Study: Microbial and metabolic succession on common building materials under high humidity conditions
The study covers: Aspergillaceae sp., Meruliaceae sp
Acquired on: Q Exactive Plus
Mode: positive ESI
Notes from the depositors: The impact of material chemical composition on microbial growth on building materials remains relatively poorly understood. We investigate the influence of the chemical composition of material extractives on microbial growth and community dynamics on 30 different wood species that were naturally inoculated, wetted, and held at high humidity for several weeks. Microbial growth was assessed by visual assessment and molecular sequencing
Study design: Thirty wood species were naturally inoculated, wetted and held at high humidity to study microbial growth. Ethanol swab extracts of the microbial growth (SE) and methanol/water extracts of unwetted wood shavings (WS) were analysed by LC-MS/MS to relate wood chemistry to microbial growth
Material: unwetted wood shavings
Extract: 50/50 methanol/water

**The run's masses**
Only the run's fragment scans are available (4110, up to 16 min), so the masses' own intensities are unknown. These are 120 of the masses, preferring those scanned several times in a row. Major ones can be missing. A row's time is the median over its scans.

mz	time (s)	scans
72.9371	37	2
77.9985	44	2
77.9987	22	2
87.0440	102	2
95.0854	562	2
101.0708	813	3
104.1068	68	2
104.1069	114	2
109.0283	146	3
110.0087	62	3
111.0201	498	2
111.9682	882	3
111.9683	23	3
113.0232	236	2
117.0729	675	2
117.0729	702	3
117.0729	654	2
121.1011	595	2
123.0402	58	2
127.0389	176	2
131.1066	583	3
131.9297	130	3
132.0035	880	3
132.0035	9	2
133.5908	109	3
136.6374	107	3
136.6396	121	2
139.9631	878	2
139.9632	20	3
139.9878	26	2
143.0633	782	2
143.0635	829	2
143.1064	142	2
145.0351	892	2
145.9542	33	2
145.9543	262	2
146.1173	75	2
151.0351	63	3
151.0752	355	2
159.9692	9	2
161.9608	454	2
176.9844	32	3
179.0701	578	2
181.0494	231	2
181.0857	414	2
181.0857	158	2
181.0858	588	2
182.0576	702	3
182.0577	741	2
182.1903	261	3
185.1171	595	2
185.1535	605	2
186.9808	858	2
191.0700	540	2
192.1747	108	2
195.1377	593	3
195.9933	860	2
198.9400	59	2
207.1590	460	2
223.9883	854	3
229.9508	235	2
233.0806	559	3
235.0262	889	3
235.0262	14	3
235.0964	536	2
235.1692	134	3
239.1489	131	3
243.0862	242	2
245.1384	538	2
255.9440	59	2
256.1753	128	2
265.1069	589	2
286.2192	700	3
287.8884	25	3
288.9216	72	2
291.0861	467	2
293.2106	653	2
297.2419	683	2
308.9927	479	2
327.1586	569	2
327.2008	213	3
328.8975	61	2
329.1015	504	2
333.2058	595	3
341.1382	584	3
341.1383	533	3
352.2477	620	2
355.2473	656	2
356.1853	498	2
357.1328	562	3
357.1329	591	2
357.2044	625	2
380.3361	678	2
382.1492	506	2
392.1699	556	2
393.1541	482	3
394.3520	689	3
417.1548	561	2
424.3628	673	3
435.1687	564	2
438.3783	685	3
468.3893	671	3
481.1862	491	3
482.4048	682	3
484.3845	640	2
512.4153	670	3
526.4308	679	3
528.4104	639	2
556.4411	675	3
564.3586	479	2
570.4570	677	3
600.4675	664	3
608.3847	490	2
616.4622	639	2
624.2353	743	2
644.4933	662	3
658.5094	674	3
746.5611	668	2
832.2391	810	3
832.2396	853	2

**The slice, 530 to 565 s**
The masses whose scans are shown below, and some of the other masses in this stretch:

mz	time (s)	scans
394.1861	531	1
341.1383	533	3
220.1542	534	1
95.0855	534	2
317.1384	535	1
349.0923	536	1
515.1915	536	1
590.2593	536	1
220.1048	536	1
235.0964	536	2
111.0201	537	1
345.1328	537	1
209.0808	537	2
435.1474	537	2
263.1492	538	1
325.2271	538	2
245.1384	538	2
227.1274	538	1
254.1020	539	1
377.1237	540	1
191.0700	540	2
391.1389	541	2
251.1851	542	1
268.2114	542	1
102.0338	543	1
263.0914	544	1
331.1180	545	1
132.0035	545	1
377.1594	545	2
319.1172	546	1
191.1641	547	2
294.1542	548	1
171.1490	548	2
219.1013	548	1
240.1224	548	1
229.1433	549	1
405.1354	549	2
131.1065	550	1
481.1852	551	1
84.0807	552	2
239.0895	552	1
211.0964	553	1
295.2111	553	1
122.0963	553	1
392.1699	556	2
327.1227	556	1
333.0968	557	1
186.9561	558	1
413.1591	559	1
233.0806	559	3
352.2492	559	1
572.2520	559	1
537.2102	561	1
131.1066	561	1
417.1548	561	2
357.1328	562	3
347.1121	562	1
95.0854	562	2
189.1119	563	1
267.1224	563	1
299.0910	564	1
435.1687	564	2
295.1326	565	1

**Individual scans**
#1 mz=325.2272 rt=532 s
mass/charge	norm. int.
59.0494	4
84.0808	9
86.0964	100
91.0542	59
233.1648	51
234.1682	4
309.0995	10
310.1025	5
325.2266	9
[M]+, C21H29N2O, c1ccccc1C[N+](CC)(CC)CC(=O)Nc1c(C)cccc1C, Denatonium [level 2].
Peak assignments:
m/z 84.0808 C5H10N+
m/z 86.0964 C5H12N+
m/z 91.0542 C7H7+ benzyl/tropylium
m/z 233.1648 C14H21N2O+ (C7H8 lost)
m/z 325.2266 C21H29N2O+ (precursor)

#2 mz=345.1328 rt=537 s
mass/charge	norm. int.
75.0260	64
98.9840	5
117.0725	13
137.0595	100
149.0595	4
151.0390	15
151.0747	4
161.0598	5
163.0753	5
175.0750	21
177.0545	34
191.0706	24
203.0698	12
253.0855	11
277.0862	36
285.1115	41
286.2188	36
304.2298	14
Composition C19H21O6+; not identified further. (p = 0.99).
Peak assignments:
m/z 137.0595 C8H9O2+
m/z 149.0595 C9H9O2+
m/z 151.0390 C8H7O3+
m/z 151.0747 C9H11O2+
m/z 161.0598 C10H9O2+
m/z 163.0753 C10H11O2+
m/z 175.0750 C11H11O2+
m/z 177.0545 C10H9O3+
m/z 191.0706 C11H11O3+
m/z 203.0698 C12H11O3+
m/z 253.0855 C16H13O3+ (C3H8O3 lost)
m/z 277.0862 C18H13O3+
m/z 285.1115 C17H17O4+ (C2H4O2 lost)

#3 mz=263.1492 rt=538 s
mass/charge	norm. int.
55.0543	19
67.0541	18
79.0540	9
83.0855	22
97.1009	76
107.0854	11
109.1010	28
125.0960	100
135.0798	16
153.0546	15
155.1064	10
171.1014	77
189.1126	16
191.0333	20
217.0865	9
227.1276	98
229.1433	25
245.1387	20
Likely the lipid MG 9:1;O2 (C12H22O6, [M+H]+). (p = 0.74).
Peak assignments:
m/z 55.0543 C4H7+
m/z 67.0541 C5H7+
m/z 79.0540 C6H7+
m/z 83.0855 C6H11+
m/z 97.1009 C7H13+
m/z 107.0854 C8H11+
m/z 109.1010 C8H13+
m/z 125.0960 C8H13O+
m/z 135.0798 C9H11O+
m/z 155.1064 C9H15O2+
m/z 171.1014 C9H15O3+ (C3H8O3 lost)
m/z 189.1126 C9H17O4+ (C3H6O2 lost)
m/z 227.1276 C12H19O4+ (2 H2O lost)
m/z 245.1387 C12H21O5+ (H2O lost)

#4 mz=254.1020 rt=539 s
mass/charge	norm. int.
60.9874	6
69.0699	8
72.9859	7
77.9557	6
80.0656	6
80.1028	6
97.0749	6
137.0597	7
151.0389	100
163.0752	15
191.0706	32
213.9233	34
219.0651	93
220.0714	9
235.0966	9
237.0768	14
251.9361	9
Composition C12H16NO5+; not identified further. (p = 0.99).
Peak assignments:
m/z 69.0699 C5H9+
m/z 137.0597 C8H9O2+
m/z 151.0389 C8H7O3+
m/z 163.0752 C10H11O2+ (C2H5NO3 lost)
m/z 191.0706 C11H11O3+ (CH5NO2 lost)
m/z 219.0651 C12H11O4+ (H2O + NH3 lost)
m/z 237.0768 C12H13O5+ (NH3 lost)

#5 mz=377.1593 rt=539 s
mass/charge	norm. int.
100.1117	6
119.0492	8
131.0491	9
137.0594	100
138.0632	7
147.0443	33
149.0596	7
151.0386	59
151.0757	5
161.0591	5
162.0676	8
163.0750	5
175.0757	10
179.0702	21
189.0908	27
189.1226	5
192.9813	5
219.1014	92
Likely formula C20H24O7 ([M+H]+, ion C20H25O7+). (p = 0.96).
Peak assignments:
m/z 119.0492 C8H7O+
m/z 131.0491 C9H7O+
m/z 137.0594 C8H9O2+
m/z 147.0443 C9H7O2+
m/z 149.0596 C9H9O2+
m/z 151.0386 C8H7O3+
m/z 151.0757 C9H11O2+
m/z 161.0591 C10H9O2+
m/z 163.0750 C10H11O2+
m/z 175.0757 C11H11O2+
m/z 179.0702 C10H11O3+
m/z 189.0908 C12H13O2+
m/z 219.1014 C13H15O3+

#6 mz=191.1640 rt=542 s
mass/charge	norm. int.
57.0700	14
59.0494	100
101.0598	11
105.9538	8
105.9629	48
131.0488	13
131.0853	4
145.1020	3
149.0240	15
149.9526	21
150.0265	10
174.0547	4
Likely formula C10H22O3 ([M+H]+, ion C10H23O3+). (p = 0.91).
Peak assignments:
m/z 57.0700 C4H9+
m/z 59.0494 C3H7O+
m/z 101.0598 C5H9O2+
Chance of each structure for C10H22O3 [M+H]+:
1-(1-butoxypropan-2-yloxy)propan-2-ol, CCCCOCC(C)OCC(C)O 20%
2-(2-butoxypropoxy)propan-1-ol, CCCCOC(C)COC(C)CO 4%
none of these 76%

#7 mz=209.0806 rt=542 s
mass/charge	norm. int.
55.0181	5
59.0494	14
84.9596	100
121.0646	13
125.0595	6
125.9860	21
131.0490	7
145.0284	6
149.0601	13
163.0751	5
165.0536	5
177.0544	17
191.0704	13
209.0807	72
Composition C11H13O4+; not identified further.

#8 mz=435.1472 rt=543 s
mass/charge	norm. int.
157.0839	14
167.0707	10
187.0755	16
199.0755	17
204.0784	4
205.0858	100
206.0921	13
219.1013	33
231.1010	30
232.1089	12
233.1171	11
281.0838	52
Formula candidates: C16H28NaO12+ 0.38.

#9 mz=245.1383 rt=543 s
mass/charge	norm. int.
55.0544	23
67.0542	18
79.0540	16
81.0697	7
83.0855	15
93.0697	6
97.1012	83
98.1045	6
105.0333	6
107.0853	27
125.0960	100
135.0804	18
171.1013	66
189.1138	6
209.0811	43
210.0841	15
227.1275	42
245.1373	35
Comes out with scan 3, and together they fit one molecule, C12H22O6, as [M+H]+ there and [M+H-H2O]+ here. That would make the ion C12H21O5+.
Peak assignments:
m/z 55.0544 C4H7+
m/z 67.0542 C5H7+
m/z 79.0540 C6H7+
m/z 81.0697 C6H9+
m/z 83.0855 C6H11+
m/z 93.0697 C7H9+
m/z 97.1012 C7H13+
m/z 105.0333 C7H5O+
m/z 107.0853 C8H11+
m/z 125.0960 C8H13O+
m/z 135.0804 C9H11O+
m/z 171.1013 C9H15O3+ (C3H6O2 lost)
m/z 227.1275 C12H19O4+ (H2O lost)
m/z 245.1373 C12H21O5+ (precursor)

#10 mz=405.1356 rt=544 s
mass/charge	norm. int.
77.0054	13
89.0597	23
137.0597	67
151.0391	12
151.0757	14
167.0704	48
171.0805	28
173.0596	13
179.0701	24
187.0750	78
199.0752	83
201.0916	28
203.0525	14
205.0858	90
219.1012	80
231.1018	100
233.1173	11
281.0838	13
Reads as calcium adduct ion (CaC17H30O6Cl+). (p = 0.52)

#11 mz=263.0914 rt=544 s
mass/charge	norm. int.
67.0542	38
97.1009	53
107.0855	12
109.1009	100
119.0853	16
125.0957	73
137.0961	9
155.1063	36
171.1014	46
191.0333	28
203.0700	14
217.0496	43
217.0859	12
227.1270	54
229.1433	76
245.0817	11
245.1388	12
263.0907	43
Best ion formula, uncertain: C14H15O5+.

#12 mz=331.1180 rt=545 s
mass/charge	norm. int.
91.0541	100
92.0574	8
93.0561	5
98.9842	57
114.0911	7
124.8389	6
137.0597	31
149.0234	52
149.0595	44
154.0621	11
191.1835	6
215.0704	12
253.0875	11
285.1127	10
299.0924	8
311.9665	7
Likely formula C18H18O6 ([M+H]+, ion C18H19O6+). (p = 0.85).
Peak assignments:
m/z 91.0541 C7H7+
m/z 137.0597 C8H9O2+
m/z 149.0234 C8H5O3+
m/z 149.0595 C9H9O2+
m/z 154.0621 C8H10O3+•
m/z 215.0704 C13H11O3+
m/z 285.1127 C17H17O4+ (CH2O2 lost)
m/z 299.0924 C17H15O5+ (CH4O lost)

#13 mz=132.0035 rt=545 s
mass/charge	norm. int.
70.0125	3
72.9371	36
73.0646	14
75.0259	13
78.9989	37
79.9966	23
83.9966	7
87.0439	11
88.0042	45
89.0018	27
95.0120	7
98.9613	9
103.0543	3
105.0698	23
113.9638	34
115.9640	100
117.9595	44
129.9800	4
Fragments with one fitting formula: 95.0120 C5H3O2+.

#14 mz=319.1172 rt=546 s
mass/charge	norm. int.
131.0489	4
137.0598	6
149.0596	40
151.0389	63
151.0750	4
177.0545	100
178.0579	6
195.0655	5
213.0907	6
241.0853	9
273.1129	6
Likely formula C17H18O6 ([M+H]+, ion C17H19O6+). (p = 0.99).
Peak assignments:
m/z 137.0598 C8H9O2+
m/z 149.0596 C9H9O2+
m/z 151.0389 C8H7O3+
m/z 177.0545 C10H9O3+
m/z 195.0655 C10H11O4+
m/z 213.0907 C14H13O2+
m/z 241.0853 C15H13O3+ (C2H6O3 lost)
m/z 273.1129 C16H17O4+ (CH2O2 lost)
Chance of each structure for C17H18O6 [M+H]+:
COc1cc(C(=O)C(CO)c2ccc(O)c(OC)c2)ccc1O 41%
Erone, COc1cc(C(=O)C(CO)Oc2ccccc2OC)ccc1O 18%
COc1ccc(C(=O)C(O)Cc2ccc(O)c(OC)c2)c(O)c1 7%
COc1ccc(O)c(C(=O)C(CO)c2ccc(OC)c(O)c2)c1 4%
none of these 30%

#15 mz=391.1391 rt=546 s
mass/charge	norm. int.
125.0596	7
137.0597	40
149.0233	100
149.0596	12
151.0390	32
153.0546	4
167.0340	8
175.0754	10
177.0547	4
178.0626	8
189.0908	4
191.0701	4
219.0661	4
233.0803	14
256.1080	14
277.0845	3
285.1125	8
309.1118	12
Likely formula C20H22O8 ([M+H]+, ion C20H23O8+). (p = 0.96).
Peak assignments:
m/z 125.0596 C7H9O2+
m/z 137.0597 C8H9O2+
m/z 149.0233 C8H5O3+
m/z 149.0596 C9H9O2+
m/z 151.0390 C8H7O3+
m/z 167.0340 C8H7O4+
m/z 175.0754 C11H11O2+
m/z 189.0908 C12H13O2+
m/z 191.0701 C11H11O3+
m/z 233.0803 C13H13O4+
m/z 256.1080 C16H16O3+•
m/z 285.1125 C17H17O4+
m/z 309.1118 C19H17O4+

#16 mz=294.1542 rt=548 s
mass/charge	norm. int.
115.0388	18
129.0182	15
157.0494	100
Likely Triethyl citrate, CCOC(=O)CC(O)(CC(=O)OCC)C(=O)OCC (C12H20O7, [M+NH4]+). (p = 0.87). Likely class: Carboxylic acids and derivatives.
Peak assignments:
m/z 115.0388 C5H7O3+
m/z 129.0182 C5H5O4+
m/z 157.0494 C7H9O4+
Chance of each structure for C12H20O7 [M+NH4]+:
Triethyl citrate, CCOC(=O)CC(O)(CC(=O)OCC)C(=O)OCC 87%
none of these 13%

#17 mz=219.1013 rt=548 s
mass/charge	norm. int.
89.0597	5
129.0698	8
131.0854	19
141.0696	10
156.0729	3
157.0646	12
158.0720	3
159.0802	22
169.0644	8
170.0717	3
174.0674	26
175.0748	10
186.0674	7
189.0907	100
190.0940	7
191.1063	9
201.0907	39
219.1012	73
Composition C13H15O3+; not identified further. (p = 1.00).
Peak assignments:
m/z 129.0698 C10H9+ (C3H6O3 lost)
m/z 131.0854 C10H11+ (C3H4O3 lost)
m/z 141.0696 C11H9+ (C2H6O3 lost)
m/z 157.0646 C11H9O+ (C2H6O2 lost)
m/z 159.0802 C11H11O+ (C2H4O2 lost)
m/z 169.0644 C12H9O+
m/z 174.0674 C11H10O2+•
m/z 175.0748 C11H11O2+ (C2H4O lost)
m/z 189.0907 C12H13O2+ (CH2O lost)
m/z 191.1063 C12H15O2+ (CO lost)
m/z 201.0907 C13H13O2+ (H2O lost)
m/z 219.1012 C13H15O3+ (precursor)

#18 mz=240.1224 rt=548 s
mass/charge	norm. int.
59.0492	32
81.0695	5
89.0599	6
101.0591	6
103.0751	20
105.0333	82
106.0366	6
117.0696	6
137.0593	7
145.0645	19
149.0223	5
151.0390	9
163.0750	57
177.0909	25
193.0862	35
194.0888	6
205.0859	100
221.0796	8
Likely formula C12H14O4 ([M+NH4]+, ion C12H18NO4+). (p = 0.99).
Peak assignments:
m/z 59.0492 C3H7O+
m/z 81.0695 C6H9+
m/z 89.0599 C4H9O2+
m/z 101.0591 C5H9O2+
m/z 103.0751 C5H11O2+
m/z 105.0333 C7H5O+
m/z 117.0696 C9H9+
m/z 137.0593 C8H9O2+
m/z 145.0645 C10H9O+
m/z 151.0390 C8H7O3+ (C4H11NO lost)
m/z 163.0750 C10H11O2+ (C2H7NO2 lost)
m/z 177.0909 C11H13O2+ (CH5NO2 lost)
m/z 193.0862 C11H13O3+ (CH5NO lost)
m/z 205.0859 C12H13O3+ (H2O + NH3 lost)

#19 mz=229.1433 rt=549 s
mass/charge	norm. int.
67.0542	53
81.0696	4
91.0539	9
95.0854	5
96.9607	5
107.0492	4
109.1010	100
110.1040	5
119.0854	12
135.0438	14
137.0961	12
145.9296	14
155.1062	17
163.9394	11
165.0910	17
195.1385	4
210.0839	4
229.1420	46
Likely formula C12H20O4 ([M+H]+, ion C12H21O4+). (p = 0.85).
Peak assignments:
m/z 67.0542 C5H7+
m/z 81.0696 C6H9+
m/z 91.0539 C7H7+
m/z 95.0854 C7H11+
m/z 109.1010 C8H13+
m/z 119.0854 C9H11+
m/z 137.0961 C9H13O+ (C3H8O3 lost)
m/z 155.1062 C9H15O2+ (C3H6O2 lost)
m/z 165.0910 C10H13O2+
m/z 229.1420 C12H21O4+ (precursor)

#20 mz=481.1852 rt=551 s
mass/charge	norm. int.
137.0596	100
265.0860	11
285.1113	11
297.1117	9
Best ion formula, uncertain: C27H29O8+. (p = 0.86).
Peak assignments:
m/z 137.0596 C8H9O2+
m/z 265.0860 C17H13O3+
m/z 285.1113 C17H17O4+
m/z 297.1117 C18H17O4+

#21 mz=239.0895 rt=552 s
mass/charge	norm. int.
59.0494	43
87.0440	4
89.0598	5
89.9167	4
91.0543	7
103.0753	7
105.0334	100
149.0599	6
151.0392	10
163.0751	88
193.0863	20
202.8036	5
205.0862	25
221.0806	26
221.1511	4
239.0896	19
[M+Na]+ of C10H16O5; best candidate, uncertain: Lactone G (AA-DEG), O=C1CCCCC(=O)OCCOCCO1. This ion alone may not settle the call. (p = 0.58).
Peak assignments:
m/z 59.0494 C3H7O+
m/z 87.0440 C4H7O2+
m/z 89.0598 C4H9O2+
m/z 91.0543 C7H7+
m/z 103.0753 C5H11O2+
m/z 105.0334 C7H5O+
m/z 149.0599 C9H9O2+
m/z 151.0392 C8H7O3+
m/z 163.0751 C10H11O2+
m/z 239.0896 C10H16NaO5+ (precursor)

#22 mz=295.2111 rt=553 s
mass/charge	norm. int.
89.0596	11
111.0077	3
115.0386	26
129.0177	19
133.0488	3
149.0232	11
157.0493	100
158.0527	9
Fragments with one fitting formula: 89.0596 C4H9O2+.

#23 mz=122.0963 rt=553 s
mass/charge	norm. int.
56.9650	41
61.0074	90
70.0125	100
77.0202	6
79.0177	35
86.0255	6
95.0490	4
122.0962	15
Best ion formula, uncertain: C8H12N+. May be an in-source fragment. Much of the strong signal is not assigned to this ion.

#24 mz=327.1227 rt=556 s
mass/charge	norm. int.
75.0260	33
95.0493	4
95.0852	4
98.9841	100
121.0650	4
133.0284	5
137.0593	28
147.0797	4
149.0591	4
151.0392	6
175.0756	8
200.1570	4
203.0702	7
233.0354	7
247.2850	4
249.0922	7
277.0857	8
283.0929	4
Best ion formula, uncertain: C19H19O5+. This scan alone may not settle the call. Much of the strong signal is not assigned to this ion.

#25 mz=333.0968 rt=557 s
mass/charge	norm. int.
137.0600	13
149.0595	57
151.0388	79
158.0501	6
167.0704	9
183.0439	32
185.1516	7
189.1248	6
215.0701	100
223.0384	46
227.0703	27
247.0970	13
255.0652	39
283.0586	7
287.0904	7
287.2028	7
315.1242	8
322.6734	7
Likely formula C17H16O7 ([M+H]+, ion C17H17O7+). (p = 0.92).
Peak assignments:
m/z 137.0600 C8H9O2+
m/z 149.0595 C9H9O2+
m/z 151.0388 C8H7O3+
m/z 167.0704 C9H11O3+
m/z 183.0439 C12H7O2+
m/z 215.0701 C13H11O3+
m/z 227.0703 C14H11O3+
m/z 247.0970 C14H15O4+ (C3H2O3 lost)
m/z 255.0652 C15H11O4+ (C2H6O3 lost)
m/z 283.0586 C16H11O5+
m/z 287.0904 C16H15O5+ (CH2O2 lost)

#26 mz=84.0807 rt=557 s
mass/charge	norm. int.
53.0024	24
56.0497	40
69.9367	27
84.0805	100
Likely formula C5H9N ([M+H]+, ion C5H10N+).

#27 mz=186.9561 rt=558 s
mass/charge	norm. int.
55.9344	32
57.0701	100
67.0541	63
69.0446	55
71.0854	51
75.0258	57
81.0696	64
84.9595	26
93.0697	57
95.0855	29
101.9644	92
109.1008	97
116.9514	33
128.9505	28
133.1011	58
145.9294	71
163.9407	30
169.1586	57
Likely inorganic or metal-containing ion. This scan alone may not settle the call. (p = 0.78)

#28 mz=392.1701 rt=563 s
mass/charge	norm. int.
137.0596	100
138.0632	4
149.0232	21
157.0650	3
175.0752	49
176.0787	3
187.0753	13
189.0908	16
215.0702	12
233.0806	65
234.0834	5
Likely formula C20H22O7 ([M+NH4]+, ion C20H26NO7+). (p = 1.00).
Peak assignments:
m/z 137.0596 C8H9O2+
m/z 149.0232 C8H5O3+
m/z 175.0752 C11H11O2+
m/z 187.0753 C12H11O2+
m/z 189.0908 C12H13O2+
m/z 215.0702 C13H11O3+
m/z 233.0806 C13H13O4+
Chance of each structure for C20H22O7 [M+NH4]+:
Nortrachelogenin, COc1cc(CC2COC(=O)C2(O)Cc2ccc(O)c(OC)c2)ccc1O 29%
Hydroxymatairesinol, COc1cc(CC2C(=O)OCC2C(O)c2ccc(O)c(OC)c2)ccc1O 10%
none of these 61%

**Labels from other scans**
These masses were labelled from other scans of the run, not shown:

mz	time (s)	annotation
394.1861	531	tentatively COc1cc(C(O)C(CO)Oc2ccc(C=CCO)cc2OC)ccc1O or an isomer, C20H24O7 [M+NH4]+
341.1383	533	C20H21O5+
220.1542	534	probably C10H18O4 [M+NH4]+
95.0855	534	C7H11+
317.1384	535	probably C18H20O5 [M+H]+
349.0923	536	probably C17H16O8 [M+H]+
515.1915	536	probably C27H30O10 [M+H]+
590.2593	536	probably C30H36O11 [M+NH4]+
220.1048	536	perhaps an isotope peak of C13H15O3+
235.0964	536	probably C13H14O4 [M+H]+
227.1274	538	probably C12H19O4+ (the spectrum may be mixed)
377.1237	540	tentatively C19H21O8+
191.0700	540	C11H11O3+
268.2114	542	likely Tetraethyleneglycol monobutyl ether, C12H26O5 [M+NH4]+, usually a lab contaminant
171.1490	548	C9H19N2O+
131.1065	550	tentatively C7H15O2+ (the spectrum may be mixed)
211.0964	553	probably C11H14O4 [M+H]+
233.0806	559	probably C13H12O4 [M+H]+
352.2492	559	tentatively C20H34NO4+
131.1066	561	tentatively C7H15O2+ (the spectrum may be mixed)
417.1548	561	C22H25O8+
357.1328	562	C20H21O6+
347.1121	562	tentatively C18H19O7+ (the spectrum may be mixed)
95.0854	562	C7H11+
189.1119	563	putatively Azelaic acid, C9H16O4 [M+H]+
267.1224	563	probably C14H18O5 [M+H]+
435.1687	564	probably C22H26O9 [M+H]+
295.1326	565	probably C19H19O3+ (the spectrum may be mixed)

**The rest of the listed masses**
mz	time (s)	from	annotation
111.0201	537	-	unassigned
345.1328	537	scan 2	C19H21O6+
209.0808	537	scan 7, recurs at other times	probably C11H13O4+ (perhaps background, or a peak's tail)
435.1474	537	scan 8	unassigned
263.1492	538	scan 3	likely MG 9:1;O2, C12H22O6 [M+H]+
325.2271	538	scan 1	putatively Denatonium, C21H29N2O [M]+, usually a lab contaminant
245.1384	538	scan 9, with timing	probably [M+H-H2O]+ of the molecule that gives 263.1492 (likely MG 9:1;O2)
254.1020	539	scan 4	C12H16NO5+
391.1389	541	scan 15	probably C20H22O8 [M+H]+
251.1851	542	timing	probably [M+H]+ of the molecule that gives 268.2114 (likely Tetraethyleneglycol monobutyl ether), usually a lab contaminant
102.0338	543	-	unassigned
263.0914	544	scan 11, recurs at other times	tentatively C14H15O5+ (perhaps background, or a peak's tail)
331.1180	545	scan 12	probably C18H18O6 [M+H]+
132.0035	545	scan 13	unassigned
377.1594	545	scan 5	probably C20H24O7 [M+H]+
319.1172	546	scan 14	probably C17H18O6 [M+H]+
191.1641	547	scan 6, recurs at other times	probably C10H22O3 [M+H]+ (perhaps background, or a peak's tail)
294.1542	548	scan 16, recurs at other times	likely Triethyl citrate, C12H20O7 [M+NH4]+, usually a lab contaminant (perhaps background, or a peak's tail)
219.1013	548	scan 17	C13H15O3+
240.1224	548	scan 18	probably C12H14O4 [M+NH4]+
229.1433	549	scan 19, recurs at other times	probably C12H20O4 [M+H]+ (perhaps background, or a peak's tail)
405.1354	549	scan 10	probably a calcium adduct ion
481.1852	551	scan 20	tentatively C27H29O8+
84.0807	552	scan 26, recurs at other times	probably C5H9N [M+H]+ (perhaps background, or a peak's tail)
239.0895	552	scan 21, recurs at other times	tentatively Lactone G (AA-DEG), C10H16O5 [M+Na]+, usually a lab contaminant (perhaps background, or a peak's tail)
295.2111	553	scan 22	unassigned
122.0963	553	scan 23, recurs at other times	tentatively C8H12N+ (the spectrum may be mixed) (perhaps background, or a peak's tail)
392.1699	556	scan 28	probably C20H22O7 [M+NH4]+
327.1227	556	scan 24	tentatively C19H19O5+ (the spectrum may be mixed)
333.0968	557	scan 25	probably C17H16O7 [M+H]+
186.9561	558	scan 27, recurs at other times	probably an inorganic or metal-containing ion (perhaps background, or a peak's tail)
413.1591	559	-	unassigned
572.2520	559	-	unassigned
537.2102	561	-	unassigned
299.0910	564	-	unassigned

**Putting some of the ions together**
- At 538 s, 2 masses probably come from one molecule, likely MG 9:1;O2 (C12H22O6): 263.1492 [M+H]+ and 245.1384 [M+H-H2O]+.
- At 542 s, 2 masses probably come from one molecule, likely Tetraethyleneglycol monobutyl ether (C12H26O5), usually a lab contaminant: 268.2114 [M+NH4]+ and 251.1851 [M+H]+.